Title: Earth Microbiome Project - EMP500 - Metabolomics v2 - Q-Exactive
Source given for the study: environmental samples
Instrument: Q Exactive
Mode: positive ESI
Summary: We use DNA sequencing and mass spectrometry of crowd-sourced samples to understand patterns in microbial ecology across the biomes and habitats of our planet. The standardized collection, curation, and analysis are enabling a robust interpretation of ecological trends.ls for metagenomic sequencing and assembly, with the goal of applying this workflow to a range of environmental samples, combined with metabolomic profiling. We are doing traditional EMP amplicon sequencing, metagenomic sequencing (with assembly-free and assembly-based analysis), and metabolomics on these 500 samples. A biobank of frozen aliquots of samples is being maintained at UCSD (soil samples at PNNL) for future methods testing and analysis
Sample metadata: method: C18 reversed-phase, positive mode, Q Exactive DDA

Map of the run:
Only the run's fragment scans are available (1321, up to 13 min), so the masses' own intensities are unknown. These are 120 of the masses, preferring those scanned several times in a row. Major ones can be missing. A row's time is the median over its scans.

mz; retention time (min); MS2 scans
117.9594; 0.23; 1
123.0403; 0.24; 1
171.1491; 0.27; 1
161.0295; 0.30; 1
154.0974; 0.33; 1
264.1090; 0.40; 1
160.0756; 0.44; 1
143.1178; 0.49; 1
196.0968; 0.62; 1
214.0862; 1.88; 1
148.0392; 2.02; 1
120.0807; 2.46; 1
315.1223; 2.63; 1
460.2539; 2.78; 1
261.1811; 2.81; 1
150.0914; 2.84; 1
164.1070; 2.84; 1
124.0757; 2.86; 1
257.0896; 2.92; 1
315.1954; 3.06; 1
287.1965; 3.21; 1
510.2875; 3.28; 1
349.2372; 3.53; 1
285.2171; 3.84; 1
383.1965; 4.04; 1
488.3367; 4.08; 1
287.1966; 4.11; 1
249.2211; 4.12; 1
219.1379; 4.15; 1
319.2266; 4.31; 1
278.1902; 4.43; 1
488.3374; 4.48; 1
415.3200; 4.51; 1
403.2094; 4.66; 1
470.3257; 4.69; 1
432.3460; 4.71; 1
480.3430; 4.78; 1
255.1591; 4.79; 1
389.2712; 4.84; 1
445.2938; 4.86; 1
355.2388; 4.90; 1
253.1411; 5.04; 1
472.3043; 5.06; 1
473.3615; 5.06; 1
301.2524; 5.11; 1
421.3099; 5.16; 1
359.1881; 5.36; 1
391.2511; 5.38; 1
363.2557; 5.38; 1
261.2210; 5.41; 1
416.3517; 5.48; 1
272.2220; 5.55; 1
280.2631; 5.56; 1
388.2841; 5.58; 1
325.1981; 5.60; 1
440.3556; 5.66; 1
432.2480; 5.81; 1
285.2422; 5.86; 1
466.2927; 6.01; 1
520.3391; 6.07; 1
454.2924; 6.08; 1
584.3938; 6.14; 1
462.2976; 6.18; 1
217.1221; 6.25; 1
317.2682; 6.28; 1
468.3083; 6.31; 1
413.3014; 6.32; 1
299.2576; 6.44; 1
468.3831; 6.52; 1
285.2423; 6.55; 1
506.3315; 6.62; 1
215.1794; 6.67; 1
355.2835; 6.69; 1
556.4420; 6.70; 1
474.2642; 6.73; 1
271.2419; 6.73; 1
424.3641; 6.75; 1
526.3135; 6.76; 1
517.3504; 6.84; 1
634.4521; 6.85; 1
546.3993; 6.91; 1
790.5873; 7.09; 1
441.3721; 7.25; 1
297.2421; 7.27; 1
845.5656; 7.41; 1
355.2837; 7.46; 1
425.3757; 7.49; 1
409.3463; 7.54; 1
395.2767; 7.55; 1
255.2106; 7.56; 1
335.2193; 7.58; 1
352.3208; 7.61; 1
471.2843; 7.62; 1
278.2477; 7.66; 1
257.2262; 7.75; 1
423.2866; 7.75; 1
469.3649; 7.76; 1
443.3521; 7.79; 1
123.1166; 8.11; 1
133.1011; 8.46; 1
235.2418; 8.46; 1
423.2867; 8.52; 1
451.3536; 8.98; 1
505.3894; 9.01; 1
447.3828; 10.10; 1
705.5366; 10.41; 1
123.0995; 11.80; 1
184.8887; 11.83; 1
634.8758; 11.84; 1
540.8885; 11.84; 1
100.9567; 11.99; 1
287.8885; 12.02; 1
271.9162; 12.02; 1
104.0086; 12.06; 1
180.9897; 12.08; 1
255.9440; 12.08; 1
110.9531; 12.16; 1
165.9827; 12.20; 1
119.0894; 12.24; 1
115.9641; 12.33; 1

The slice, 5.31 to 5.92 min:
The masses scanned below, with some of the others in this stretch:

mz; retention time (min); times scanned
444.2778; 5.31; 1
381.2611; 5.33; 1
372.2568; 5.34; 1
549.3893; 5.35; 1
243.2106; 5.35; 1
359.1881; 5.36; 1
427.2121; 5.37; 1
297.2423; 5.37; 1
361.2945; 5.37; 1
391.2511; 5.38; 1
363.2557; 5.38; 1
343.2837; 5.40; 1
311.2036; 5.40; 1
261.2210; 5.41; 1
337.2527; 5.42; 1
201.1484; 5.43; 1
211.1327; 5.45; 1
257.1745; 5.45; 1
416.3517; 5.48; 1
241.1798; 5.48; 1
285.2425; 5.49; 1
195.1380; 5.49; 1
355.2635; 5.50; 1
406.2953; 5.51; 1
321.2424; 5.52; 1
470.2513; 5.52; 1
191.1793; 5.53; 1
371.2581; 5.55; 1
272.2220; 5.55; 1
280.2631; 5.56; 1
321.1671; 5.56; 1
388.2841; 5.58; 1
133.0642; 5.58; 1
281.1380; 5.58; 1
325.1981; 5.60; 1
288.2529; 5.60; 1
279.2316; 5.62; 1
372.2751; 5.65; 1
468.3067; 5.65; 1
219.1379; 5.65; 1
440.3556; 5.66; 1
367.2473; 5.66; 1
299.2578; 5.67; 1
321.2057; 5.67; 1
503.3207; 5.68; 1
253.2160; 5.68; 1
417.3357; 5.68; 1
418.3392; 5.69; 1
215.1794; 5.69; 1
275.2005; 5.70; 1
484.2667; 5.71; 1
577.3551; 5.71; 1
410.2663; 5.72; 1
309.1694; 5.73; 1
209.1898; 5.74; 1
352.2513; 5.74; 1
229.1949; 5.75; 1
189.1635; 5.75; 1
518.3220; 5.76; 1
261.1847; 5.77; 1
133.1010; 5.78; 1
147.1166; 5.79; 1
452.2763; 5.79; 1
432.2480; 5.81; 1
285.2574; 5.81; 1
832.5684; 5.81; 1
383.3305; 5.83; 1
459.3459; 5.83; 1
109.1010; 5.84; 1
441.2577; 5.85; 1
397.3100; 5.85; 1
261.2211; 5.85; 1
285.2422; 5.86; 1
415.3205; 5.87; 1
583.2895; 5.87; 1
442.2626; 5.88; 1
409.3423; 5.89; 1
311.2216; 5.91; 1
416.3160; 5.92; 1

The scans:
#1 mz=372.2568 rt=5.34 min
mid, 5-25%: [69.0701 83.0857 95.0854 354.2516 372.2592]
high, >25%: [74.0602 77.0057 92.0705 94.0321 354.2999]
Best formula C20H37NO3S as [M+H]+; not identified further.
Annotated peaks:
69.0701 C5H9+
74.0602 C3H8NO+
77.0057 C2H5OS+
83.0857 C6H11+
92.0705 C3H10NO2+
94.0321 C2H8NOS+
95.0854 C7H11+
372.2592 C20H38NO3S+ precursor

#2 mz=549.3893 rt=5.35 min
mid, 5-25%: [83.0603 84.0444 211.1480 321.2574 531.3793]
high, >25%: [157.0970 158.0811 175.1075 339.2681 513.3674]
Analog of Gln-DCA (CC(CCC(=O)NC(CCC(N)=O)C(=O)O)C1CCC2C3CCC4CC(O)CCC4(C)C3CC(O)C12C); mass difference +28.0313, +C2H4. That gives C31H52N2O6 ([M+H]+).
Annotated peaks:
83.0603 C4H7N2+
84.0444 C4H6NO+
157.0970 C7H13N2O2+
158.0811 C7H12NO3+
175.1075 C7H15N2O3+
211.1480 C16H19+
339.2681 C24H35O+
513.3674 C31H49N2O4+ (2 H2O lost)
531.3793 C31H51N2O5+ (H2O lost)

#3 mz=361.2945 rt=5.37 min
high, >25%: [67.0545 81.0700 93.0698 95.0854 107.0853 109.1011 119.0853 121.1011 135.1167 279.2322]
C20H41O5+; most likely C20H40O5 as [M+H]+. No structure assigned. (p = 0.97).
Annotated peaks:
67.0545 C5H7+
81.0700 C6H9+
93.0698 C7H9+
95.0854 C7H11+
107.0853 C8H11+
109.1011 C8H13+
119.0853 C9H11+
135.1167 C10H15+
279.2322 C18H31O2+

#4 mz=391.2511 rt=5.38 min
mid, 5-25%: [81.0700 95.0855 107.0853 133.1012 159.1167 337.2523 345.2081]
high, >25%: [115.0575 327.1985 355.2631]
Tentative composition C20H39O5S+. This ion alone may not settle the call. (p = 0.76).
Annotated peaks:
81.0700 C6H9+
95.0855 C7H11+
107.0853 C8H11+
115.0575 C6H11S+
133.1012 C10H13+
159.1167 C12H15+
327.1985 C18H31O3S+
345.2081 C18H33O4S+ (C2H6O lost)

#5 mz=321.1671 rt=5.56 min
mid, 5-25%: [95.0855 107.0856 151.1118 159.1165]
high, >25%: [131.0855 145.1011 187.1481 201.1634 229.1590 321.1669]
C16H26NaO5+; most likely C16H26O5 as [M+Na]+. No structure assigned. (p = 0.71).
Annotated peaks:
95.0855 C7H11+
107.0856 C8H11+
131.0855 C10H11+
145.1011 C11H13+
151.1118 C10H15O+
159.1165 C12H15+
187.1481 C14H19+
201.1634 C15H21+
229.1590 C16H21O+
321.1669 C16H26NaO5+ precursor

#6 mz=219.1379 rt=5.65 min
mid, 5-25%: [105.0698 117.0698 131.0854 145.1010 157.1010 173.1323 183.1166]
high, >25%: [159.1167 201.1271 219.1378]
The ion is C14H19O2+. (p = 1.00).
Annotated peaks:
105.0698 C8H9+
117.0698 C9H9+
131.0854 C10H11+ (C4H8O2 lost)
145.1010 C11H13+ (C3H6O2 lost)
157.1010 C12H13+ (C2H6O2 lost)
159.1167 C12H15+ (C2H4O2 lost)
173.1323 C13H17+ (CH2O2 lost)
183.1166 C14H15+ (2 H2O lost)
201.1271 C14H17O+ (H2O lost)
219.1378 C14H19O2+ precursor

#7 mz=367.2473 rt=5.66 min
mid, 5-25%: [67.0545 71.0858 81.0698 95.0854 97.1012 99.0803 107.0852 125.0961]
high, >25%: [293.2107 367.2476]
The ion is C21H35O5+. (p = 0.96).
Annotated peaks:
67.0545 C5H7+
71.0858 C5H11+
81.0698 C6H9+
95.0854 C7H11+
97.1012 C7H13+
99.0803 C6H11O+
107.0852 C8H11+
125.0961 C8H13O+
293.2107 C18H29O3+ (C3H6O2 lost)
367.2476 C21H35O5+ precursor

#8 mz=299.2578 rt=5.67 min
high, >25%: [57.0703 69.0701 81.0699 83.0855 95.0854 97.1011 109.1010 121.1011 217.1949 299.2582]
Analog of FA 18:1; mass difference +15.9949, +O. Likely C18H34O3, observed as [M+H]+. Suggests an extra oxygen (hydroxylated or oxidized form). The link is tentative.
Annotated peaks:
57.0703 C4H9+
69.0701 C5H9+
81.0699 C6H9+
83.0855 C6H11+
95.0854 C7H11+
97.1011 C7H13+
109.1010 C8H13+
299.2582 C18H35O3+ precursor

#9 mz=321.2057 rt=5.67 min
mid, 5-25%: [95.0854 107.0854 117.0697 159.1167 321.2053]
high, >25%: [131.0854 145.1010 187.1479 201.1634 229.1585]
The ion is C19H29O4+. (p = 1.00).
Annotated peaks:
95.0854 C7H11+
107.0854 C8H11+
117.0697 C9H9+
131.0854 C10H11+
145.1010 C11H13+
159.1167 C12H15+
187.1479 C14H19+
201.1634 C15H21+
229.1585 C16H21O+ (C3H8O3 lost)
321.2053 C19H29O4+ precursor

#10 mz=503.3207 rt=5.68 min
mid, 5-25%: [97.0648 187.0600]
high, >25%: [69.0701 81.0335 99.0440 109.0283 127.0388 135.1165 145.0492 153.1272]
Tentative composition C26H47O9+. (p = 0.54).
Annotated peaks:
69.0701 C5H9+
81.0335 C5H5O+
97.0648 C6H9O+
99.0440 C5H7O2+
109.0283 C6H5O2+
127.0388 C6H7O3+
135.1165 C10H15+
145.0492 C6H9O4+
153.1272 C10H17O+
187.0600 C8H11O5+
Candidates for C26H46O9 [M+H]+, with the chance of each:
Ananatoside A, CCCCCCCC1CC(=O)OCC2OC(OC(CCCCCCC)CC(=O)O1)C(O)C(O)C2O (11%)
none of these (89%)

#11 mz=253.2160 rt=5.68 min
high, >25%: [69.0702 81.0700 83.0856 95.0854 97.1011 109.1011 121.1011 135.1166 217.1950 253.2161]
The ion is C16H29O2+. (p = 1.00). Class: Fatty Acyls.
Annotated peaks:
69.0702 C5H9+
81.0700 C6H9+
83.0856 C6H11+
95.0854 C7H11+
97.1011 C7H13+
109.1011 C8H13+
135.1166 C10H15+
217.1950 C16H25+ (2 H2O lost)
253.2161 C16H29O2+ precursor

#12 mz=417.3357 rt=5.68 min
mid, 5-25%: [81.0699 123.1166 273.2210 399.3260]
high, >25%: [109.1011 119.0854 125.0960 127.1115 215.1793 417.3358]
The ion is C27H45O3+. (p = 1.00).
Annotated peaks:
81.0699 C6H9+
109.1011 C8H13+
119.0854 C9H11+
123.1166 C9H15+
125.0960 C8H13O+
127.1115 C8H15O+
215.1793 C16H23+
273.2210 C19H29O+
399.3260 C27H43O2+ (H2O lost)
417.3358 C27H45O3+ precursor

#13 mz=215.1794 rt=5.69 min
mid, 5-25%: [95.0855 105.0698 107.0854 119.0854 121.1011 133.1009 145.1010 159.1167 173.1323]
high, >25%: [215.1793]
The ion is C16H23+. (p = 1.00).
Annotated peaks:
95.0855 C7H11+
105.0698 C8H9+
107.0854 C8H11+
119.0854 C9H11+ (C7H12 lost)
133.1009 C10H13+ (C6H10 lost)
145.1010 C11H13+ (C5H10 lost)
159.1167 C12H15+ (C4H8 lost)
173.1323 C13H17+ (C3H6 lost)
215.1793 C16H23+ precursor

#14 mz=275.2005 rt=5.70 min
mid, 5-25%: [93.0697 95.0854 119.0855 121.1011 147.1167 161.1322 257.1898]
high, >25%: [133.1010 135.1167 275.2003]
The ion is C18H27O2+. (p = 1.00).
Annotated peaks:
93.0697 C7H9+
95.0854 C7H11+
119.0855 C9H11+
133.1010 C10H13+
135.1167 C10H15+
147.1167 C11H15+
161.1322 C12H17+
257.1898 C18H25O+ (H2O lost)
275.2003 C18H27O2+ precursor

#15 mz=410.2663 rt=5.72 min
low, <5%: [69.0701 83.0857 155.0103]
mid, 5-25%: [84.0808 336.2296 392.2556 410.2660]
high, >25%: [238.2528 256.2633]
[M+H]+ of LPE O-14:1, C19H40NO6P. (p = 0.94).
Annotated peaks:
84.0808 C5H10N+
155.0103 C3H8O5P+
238.2528 C16H32N+
256.2633 C16H34NO+
336.2296 C16H35NO4P+ (C3H6O2 lost)
392.2556 C19H39NO5P+ (H2O lost)
410.2660 C19H41NO6P+ precursor

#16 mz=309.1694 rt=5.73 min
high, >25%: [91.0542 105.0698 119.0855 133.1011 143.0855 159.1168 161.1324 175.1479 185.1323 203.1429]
The ion is C17H25O5+. (p = 0.99).
Annotated peaks:
91.0542 C7H7+
105.0698 C8H9+
119.0855 C9H11+
133.1011 C10H13+
143.0855 C11H11+
159.1168 C12H15+
161.1324 C12H17+
175.1479 C13H19+
185.1323 C14H17+
203.1429 C14H19O+

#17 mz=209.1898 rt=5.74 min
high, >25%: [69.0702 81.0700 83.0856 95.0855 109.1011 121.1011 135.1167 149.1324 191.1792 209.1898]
The ion is C14H25O+. (p = 1.00).
Annotated peaks:
69.0702 C5H9+
81.0700 C6H9+
83.0856 C6H11+
95.0855 C7H11+
109.1011 C8H13+
135.1167 C10H15+ (C4H10O lost)
149.1324 C11H17+ (C3H8O lost)
191.1792 C14H23+ (H2O lost)
209.1898 C14H25O+ precursor

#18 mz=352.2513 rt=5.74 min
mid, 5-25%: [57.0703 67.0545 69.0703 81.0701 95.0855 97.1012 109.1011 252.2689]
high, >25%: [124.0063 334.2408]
C17H38NO4S+; most likely C17H37NO4S as [M+H]+. No structure assigned. (p = 0.98).
Annotated peaks:
57.0703 C4H9+
67.0545 C5H7+
69.0703 C5H9+
81.0701 C6H9+
95.0855 C7H11+
97.1012 C7H13+
109.1011 C8H13+
124.0063 C2H6NO3S+
252.2689 C17H34N+
334.2408 C17H36NO3S+ (H2O lost)

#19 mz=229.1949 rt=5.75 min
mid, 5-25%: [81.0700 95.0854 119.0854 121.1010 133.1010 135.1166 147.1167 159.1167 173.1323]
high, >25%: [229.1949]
The ion is C17H25+. (p = 0.99).
Annotated peaks:
81.0700 C6H9+
95.0854 C7H11+
119.0854 C9H11+
133.1010 C10H13+ (C7H12 lost)
135.1166 C10H15+ (C7H10 lost)
147.1167 C11H15+ (C6H10 lost)
159.1167 C12H15+ (C5H10 lost)
173.1323 C13H17+ (C4H8 lost)
229.1949 C17H25+ precursor

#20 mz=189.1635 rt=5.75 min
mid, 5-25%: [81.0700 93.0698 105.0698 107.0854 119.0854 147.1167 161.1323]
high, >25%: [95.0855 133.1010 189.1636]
The ion is C14H21+. (p = 1.00).
Annotated peaks:
81.0700 C6H9+
93.0698 C7H9+ (C7H12 lost)
95.0855 C7H11+ (C7H10 lost)
105.0698 C8H9+ (C6H12 lost)
107.0854 C8H11+ (C6H10 lost)
119.0854 C9H11+ (C5H10 lost)
133.1010 C10H13+ (C4H8 lost)
147.1167 C11H15+ (C3H6 lost)
161.1323 C12H17+ (C2H4 lost)
189.1636 C14H21+ precursor

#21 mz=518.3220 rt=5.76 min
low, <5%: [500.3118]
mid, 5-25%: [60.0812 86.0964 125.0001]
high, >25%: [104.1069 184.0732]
LPC 18:3, C26H48NO7P, [M+H]+; lysophosphatidylcholine by its class-specific fragments.
Annotated peaks:
60.0812 C3H10N+
86.0964 C5H12N+
104.1069 C5H14NO+
125.0001 C2H6O4P+
184.0732 C5H15NO4P+
500.3118 C26H47NO6P+ (H2O lost)

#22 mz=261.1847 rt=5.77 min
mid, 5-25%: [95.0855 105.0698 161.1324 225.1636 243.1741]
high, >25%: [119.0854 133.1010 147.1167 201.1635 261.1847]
The ion is C17H25O2+. (p = 1.00).
Annotated peaks:
95.0855 C7H11+
105.0698 C8H9+
119.0854 C9H11+
133.1010 C10H13+
147.1167 C11H15+
161.1324 C12H17+
201.1635 C15H21+ (C2H4O2 lost)
225.1636 C17H21+ (2 H2O lost)
243.1741 C17H23O+ (H2O lost)
261.1847 C17H25O2+ precursor

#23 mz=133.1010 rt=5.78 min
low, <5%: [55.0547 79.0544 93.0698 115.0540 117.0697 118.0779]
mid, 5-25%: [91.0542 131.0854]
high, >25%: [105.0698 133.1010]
The ion is C10H13+. (p = 1.00).
Annotated peaks:
91.0542 C7H7+ (C3H6 lost)
105.0698 C8H9+ (C2H4 lost)
133.1010 C10H13+ precursor

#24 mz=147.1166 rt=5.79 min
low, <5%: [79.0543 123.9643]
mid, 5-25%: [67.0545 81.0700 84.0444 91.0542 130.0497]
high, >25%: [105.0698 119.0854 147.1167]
The ion is C11H15+. (p = 1.00).
Annotated peaks:
67.0545 C5H7+ (C6H8 lost)
79.0543 C6H7+ (C5H8 lost)
81.0700 C6H9+ (C5H6 lost)
91.0542 C7H7+ (C4H8 lost)
105.0698 C8H9+ (C3H6 lost)
119.0854 C9H11+ (C2H4 lost)
147.1167 C11H15+ precursor

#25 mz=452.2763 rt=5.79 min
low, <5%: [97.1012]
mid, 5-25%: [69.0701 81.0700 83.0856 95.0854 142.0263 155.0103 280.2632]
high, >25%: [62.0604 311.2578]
Lipid: LPE 16:1 (C21H42NO7P, [M+H]+).
Annotated peaks:
62.0604 C2H8NO+
69.0701 C5H9+
81.0700 C6H9+
83.0856 C6H11+
95.0854 C7H11+
97.1012 C7H13+
142.0263 C2H9NO4P+
155.0103 C3H8O5P+
280.2632 C18H34NO+
311.2578 C19H35O3+

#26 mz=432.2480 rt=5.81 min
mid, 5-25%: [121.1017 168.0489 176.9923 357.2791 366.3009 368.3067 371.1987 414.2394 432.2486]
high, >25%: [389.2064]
The ion is C19H40NNaO6P+. (p = 0.98).
Annotated peaks:
176.9923 C3H7NaO5P+
389.2064 C17H35NaO6P+ (C2H5N lost)
432.2486 C19H40NNaO6P+ precursor

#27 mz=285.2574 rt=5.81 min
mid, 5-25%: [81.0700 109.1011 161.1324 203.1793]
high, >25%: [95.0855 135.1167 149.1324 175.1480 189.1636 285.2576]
The ion is C21H33+. (p = 1.00). Class: Steroids and steroid derivatives.
Annotated peaks:
81.0700 C6H9+
95.0855 C7H11+
109.1011 C8H13+
135.1167 C10H15+
149.1324 C11H17+
161.1324 C12H17+
175.1480 C13H19+
189.1636 C14H21+ (C7H12 lost)
203.1793 C15H23+ (C6H10 lost)
285.2576 C21H33+ precursor
Candidates, with the chance of each:
pregnanediol, CC(O)C1CCC2C3CCC4CC(O)CCC4(C)C3CCC12C as [M+H-2H2O]+ (46%)
5alpha-pregnene-3beta-ol, C=CC1CCC2C3CCC4CC(O)CCC4(C)C3CCC12C as [M+H-H2O]+ (4%)
none of these (50%)

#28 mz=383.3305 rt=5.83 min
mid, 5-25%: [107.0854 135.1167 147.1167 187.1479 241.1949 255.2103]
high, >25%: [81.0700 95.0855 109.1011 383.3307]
The ion is C27H43O+. (p = 1.00). Class: Steroids and steroid derivatives.
Annotated peaks:
81.0700 C6H9+
95.0855 C7H11+
107.0854 C8H11+
109.1011 C8H13+
135.1167 C10H15+
147.1167 C11H15+
187.1479 C14H19+
241.1949 C18H25+
255.2103 C19H27+
383.3307 C27H43O+ precursor

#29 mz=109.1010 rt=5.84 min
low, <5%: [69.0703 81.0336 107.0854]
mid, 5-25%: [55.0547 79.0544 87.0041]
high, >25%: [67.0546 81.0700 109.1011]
The ion is C8H13+. (p = 1.00).
Annotated peaks:
55.0547 C4H7+ (C4H6 lost)
67.0546 C5H7+ (C3H6 lost)
69.0703 C5H9+ (C3H4 lost)
79.0544 C6H7+ (C2H6 lost)
81.0700 C6H9+ (C2H4 lost)
109.1011 C8H13+ precursor

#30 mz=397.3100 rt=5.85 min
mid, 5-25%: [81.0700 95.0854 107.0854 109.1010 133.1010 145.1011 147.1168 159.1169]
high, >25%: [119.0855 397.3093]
The ion is C27H41O2+. (p = 1.00).
Annotated peaks:
81.0700 C6H9+
95.0854 C7H11+
107.0854 C8H11+
109.1010 C8H13+
119.0855 C9H11+
133.1010 C10H13+
145.1011 C11H13+
147.1168 C11H15+
159.1169 C12H15+
397.3093 C27H41O2+ precursor

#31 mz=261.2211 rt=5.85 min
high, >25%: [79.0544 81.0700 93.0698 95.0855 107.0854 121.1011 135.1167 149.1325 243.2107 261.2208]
The ion is C18H29O+. (p = 1.00).
Annotated peaks:
79.0544 C6H7+
81.0700 C6H9+
93.0698 C7H9+
95.0855 C7H11+
107.0854 C8H11+
135.1167 C10H15+
149.1325 C11H17+
243.2107 C18H27+ (H2O lost)
261.2208 C18H29O+ precursor

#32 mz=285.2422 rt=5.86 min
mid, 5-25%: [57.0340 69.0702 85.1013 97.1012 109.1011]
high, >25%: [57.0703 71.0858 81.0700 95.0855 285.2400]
[M+H-H2O]+ of MG 14:0, C17H34O4; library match, given at the level the spectrum supports.
Annotated peaks:
57.0340 C3H5O+
57.0703 C4H9+
69.0702 C5H9+
71.0858 C5H11+
81.0700 C6H9+
85.1013 C6H13+
95.0855 C7H11+
97.1012 C7H13+
109.1011 C8H13+
285.2400 C17H33O3+ precursor

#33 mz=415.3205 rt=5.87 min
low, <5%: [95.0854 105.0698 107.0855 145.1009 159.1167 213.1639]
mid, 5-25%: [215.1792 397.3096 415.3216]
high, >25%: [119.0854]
The ion is C27H43O3+. (p = 1.00).
Annotated peaks:
119.0854 C9H11+
215.1792 C16H23+
397.3096 C27H41O2+ (H2O lost)
415.3216 C27H43O3+ precursor

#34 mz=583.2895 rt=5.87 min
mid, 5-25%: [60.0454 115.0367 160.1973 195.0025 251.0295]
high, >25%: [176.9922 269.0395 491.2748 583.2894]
Tentative composition C33H43O9+. This scan alone may not settle the call.

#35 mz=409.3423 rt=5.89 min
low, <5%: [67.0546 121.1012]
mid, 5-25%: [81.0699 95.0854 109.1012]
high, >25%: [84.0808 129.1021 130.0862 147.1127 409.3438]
C24H45N2O3+; most likely C24H44N2O3 as [M+H]+. No structure assigned. (p = 0.96).
Annotated peaks:
81.0699 C6H9+
84.0808 C5H10N+
95.0854 C7H11+
109.1012 C8H13+
129.1021 C6H13N2O+
130.0862 C6H12NO2+
147.1127 C6H15N2O2+
409.3438 C24H45N2O3+ precursor

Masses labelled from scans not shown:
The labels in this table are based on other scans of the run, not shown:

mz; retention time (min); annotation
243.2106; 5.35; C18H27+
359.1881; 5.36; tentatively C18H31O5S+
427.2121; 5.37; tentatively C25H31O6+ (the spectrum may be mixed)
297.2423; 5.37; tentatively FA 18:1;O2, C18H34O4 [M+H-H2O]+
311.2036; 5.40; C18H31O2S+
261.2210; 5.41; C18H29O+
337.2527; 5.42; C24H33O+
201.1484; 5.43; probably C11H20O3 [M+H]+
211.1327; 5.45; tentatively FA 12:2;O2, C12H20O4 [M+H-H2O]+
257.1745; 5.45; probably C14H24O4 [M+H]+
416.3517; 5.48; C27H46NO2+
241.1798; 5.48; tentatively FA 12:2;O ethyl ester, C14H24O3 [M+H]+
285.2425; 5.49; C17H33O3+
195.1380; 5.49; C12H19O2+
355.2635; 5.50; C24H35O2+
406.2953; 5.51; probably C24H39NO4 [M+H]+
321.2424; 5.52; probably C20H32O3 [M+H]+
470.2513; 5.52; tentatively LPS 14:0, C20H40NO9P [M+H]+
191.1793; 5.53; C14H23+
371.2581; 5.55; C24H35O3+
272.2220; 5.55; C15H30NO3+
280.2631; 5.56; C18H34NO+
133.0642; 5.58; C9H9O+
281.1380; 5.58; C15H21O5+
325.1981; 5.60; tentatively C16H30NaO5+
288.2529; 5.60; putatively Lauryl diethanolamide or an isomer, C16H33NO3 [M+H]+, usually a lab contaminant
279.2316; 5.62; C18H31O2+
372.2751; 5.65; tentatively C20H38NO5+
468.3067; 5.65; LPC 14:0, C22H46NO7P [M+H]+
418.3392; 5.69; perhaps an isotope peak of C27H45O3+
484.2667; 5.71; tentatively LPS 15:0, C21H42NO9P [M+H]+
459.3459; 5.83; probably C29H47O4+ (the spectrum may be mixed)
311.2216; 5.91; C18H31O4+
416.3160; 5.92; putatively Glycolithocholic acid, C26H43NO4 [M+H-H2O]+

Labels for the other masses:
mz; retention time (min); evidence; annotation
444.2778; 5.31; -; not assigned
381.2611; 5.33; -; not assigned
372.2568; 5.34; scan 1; probably C20H37NO3S [M+H]+
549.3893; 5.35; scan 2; probably C31H52N2O6 [M+H]+
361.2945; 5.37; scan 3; probably C20H40O5 [M+H]+
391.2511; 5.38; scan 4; tentatively C20H39O5S+
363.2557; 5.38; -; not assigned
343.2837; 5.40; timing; probably [M+H-H2O]+ of the molecule that gives 361.2945 (C20H40O5)
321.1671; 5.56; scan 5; probably C16H26O5 [M+Na]+
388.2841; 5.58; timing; probably [M+H-H2O]+ of the molecule that gives 406.2953 (C24H39NO4)
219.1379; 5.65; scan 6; C14H19O2+
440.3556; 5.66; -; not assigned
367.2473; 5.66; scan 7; C21H35O5+
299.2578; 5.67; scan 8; probably C18H34O3 [M+H]+
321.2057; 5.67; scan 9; C19H29O4+
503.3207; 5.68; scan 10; tentatively C26H47O9+
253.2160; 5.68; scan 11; C16H29O2+
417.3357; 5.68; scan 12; C27H45O3+
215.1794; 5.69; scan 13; C16H23+
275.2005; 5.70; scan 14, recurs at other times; C18H27O2+ (perhaps background, or a peak's tail)
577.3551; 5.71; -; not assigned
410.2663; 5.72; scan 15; LPE O-14:1, C19H40NO6P [M+H]+
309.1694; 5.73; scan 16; C17H25O5+
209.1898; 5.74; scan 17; C14H25O+
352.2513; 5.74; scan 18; probably C17H37NO4S [M+H]+
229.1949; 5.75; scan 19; C17H25+
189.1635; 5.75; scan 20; C14H21+
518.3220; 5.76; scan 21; LPC 18:3, C26H48NO7P [M+H]+
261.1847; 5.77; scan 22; C17H25O2+
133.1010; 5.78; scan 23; C10H13+
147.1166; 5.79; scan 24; C11H15+
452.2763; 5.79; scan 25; LPE 16:1, C21H42NO7P [M+H]+
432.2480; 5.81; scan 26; C19H40NNaO6P+
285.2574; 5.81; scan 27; C21H33+
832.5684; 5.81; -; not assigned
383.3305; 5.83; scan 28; C27H43O+
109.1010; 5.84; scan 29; C8H13+
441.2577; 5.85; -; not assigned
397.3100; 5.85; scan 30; C27H41O2+
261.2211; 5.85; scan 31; C18H29O+
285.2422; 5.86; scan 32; putatively MG 14:0, C17H34O4 [M+H-H2O]+
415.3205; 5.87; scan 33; C27H43O3+
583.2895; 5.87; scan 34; tentatively C33H43O9+
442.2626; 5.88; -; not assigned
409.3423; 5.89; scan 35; probably C24H44N2O3 [M+H]+

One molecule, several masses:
- At 5.37 min, 2 masses probably come from one molecule, C20H40O5: 361.2945 [M+H]+ and 343.2837 [M+H-H2O]+.
- At 5.51 min, 2 masses probably come from one molecule, C24H39NO4: 406.2953 [M+H]+ and 388.2841 [M+H-H2O]+.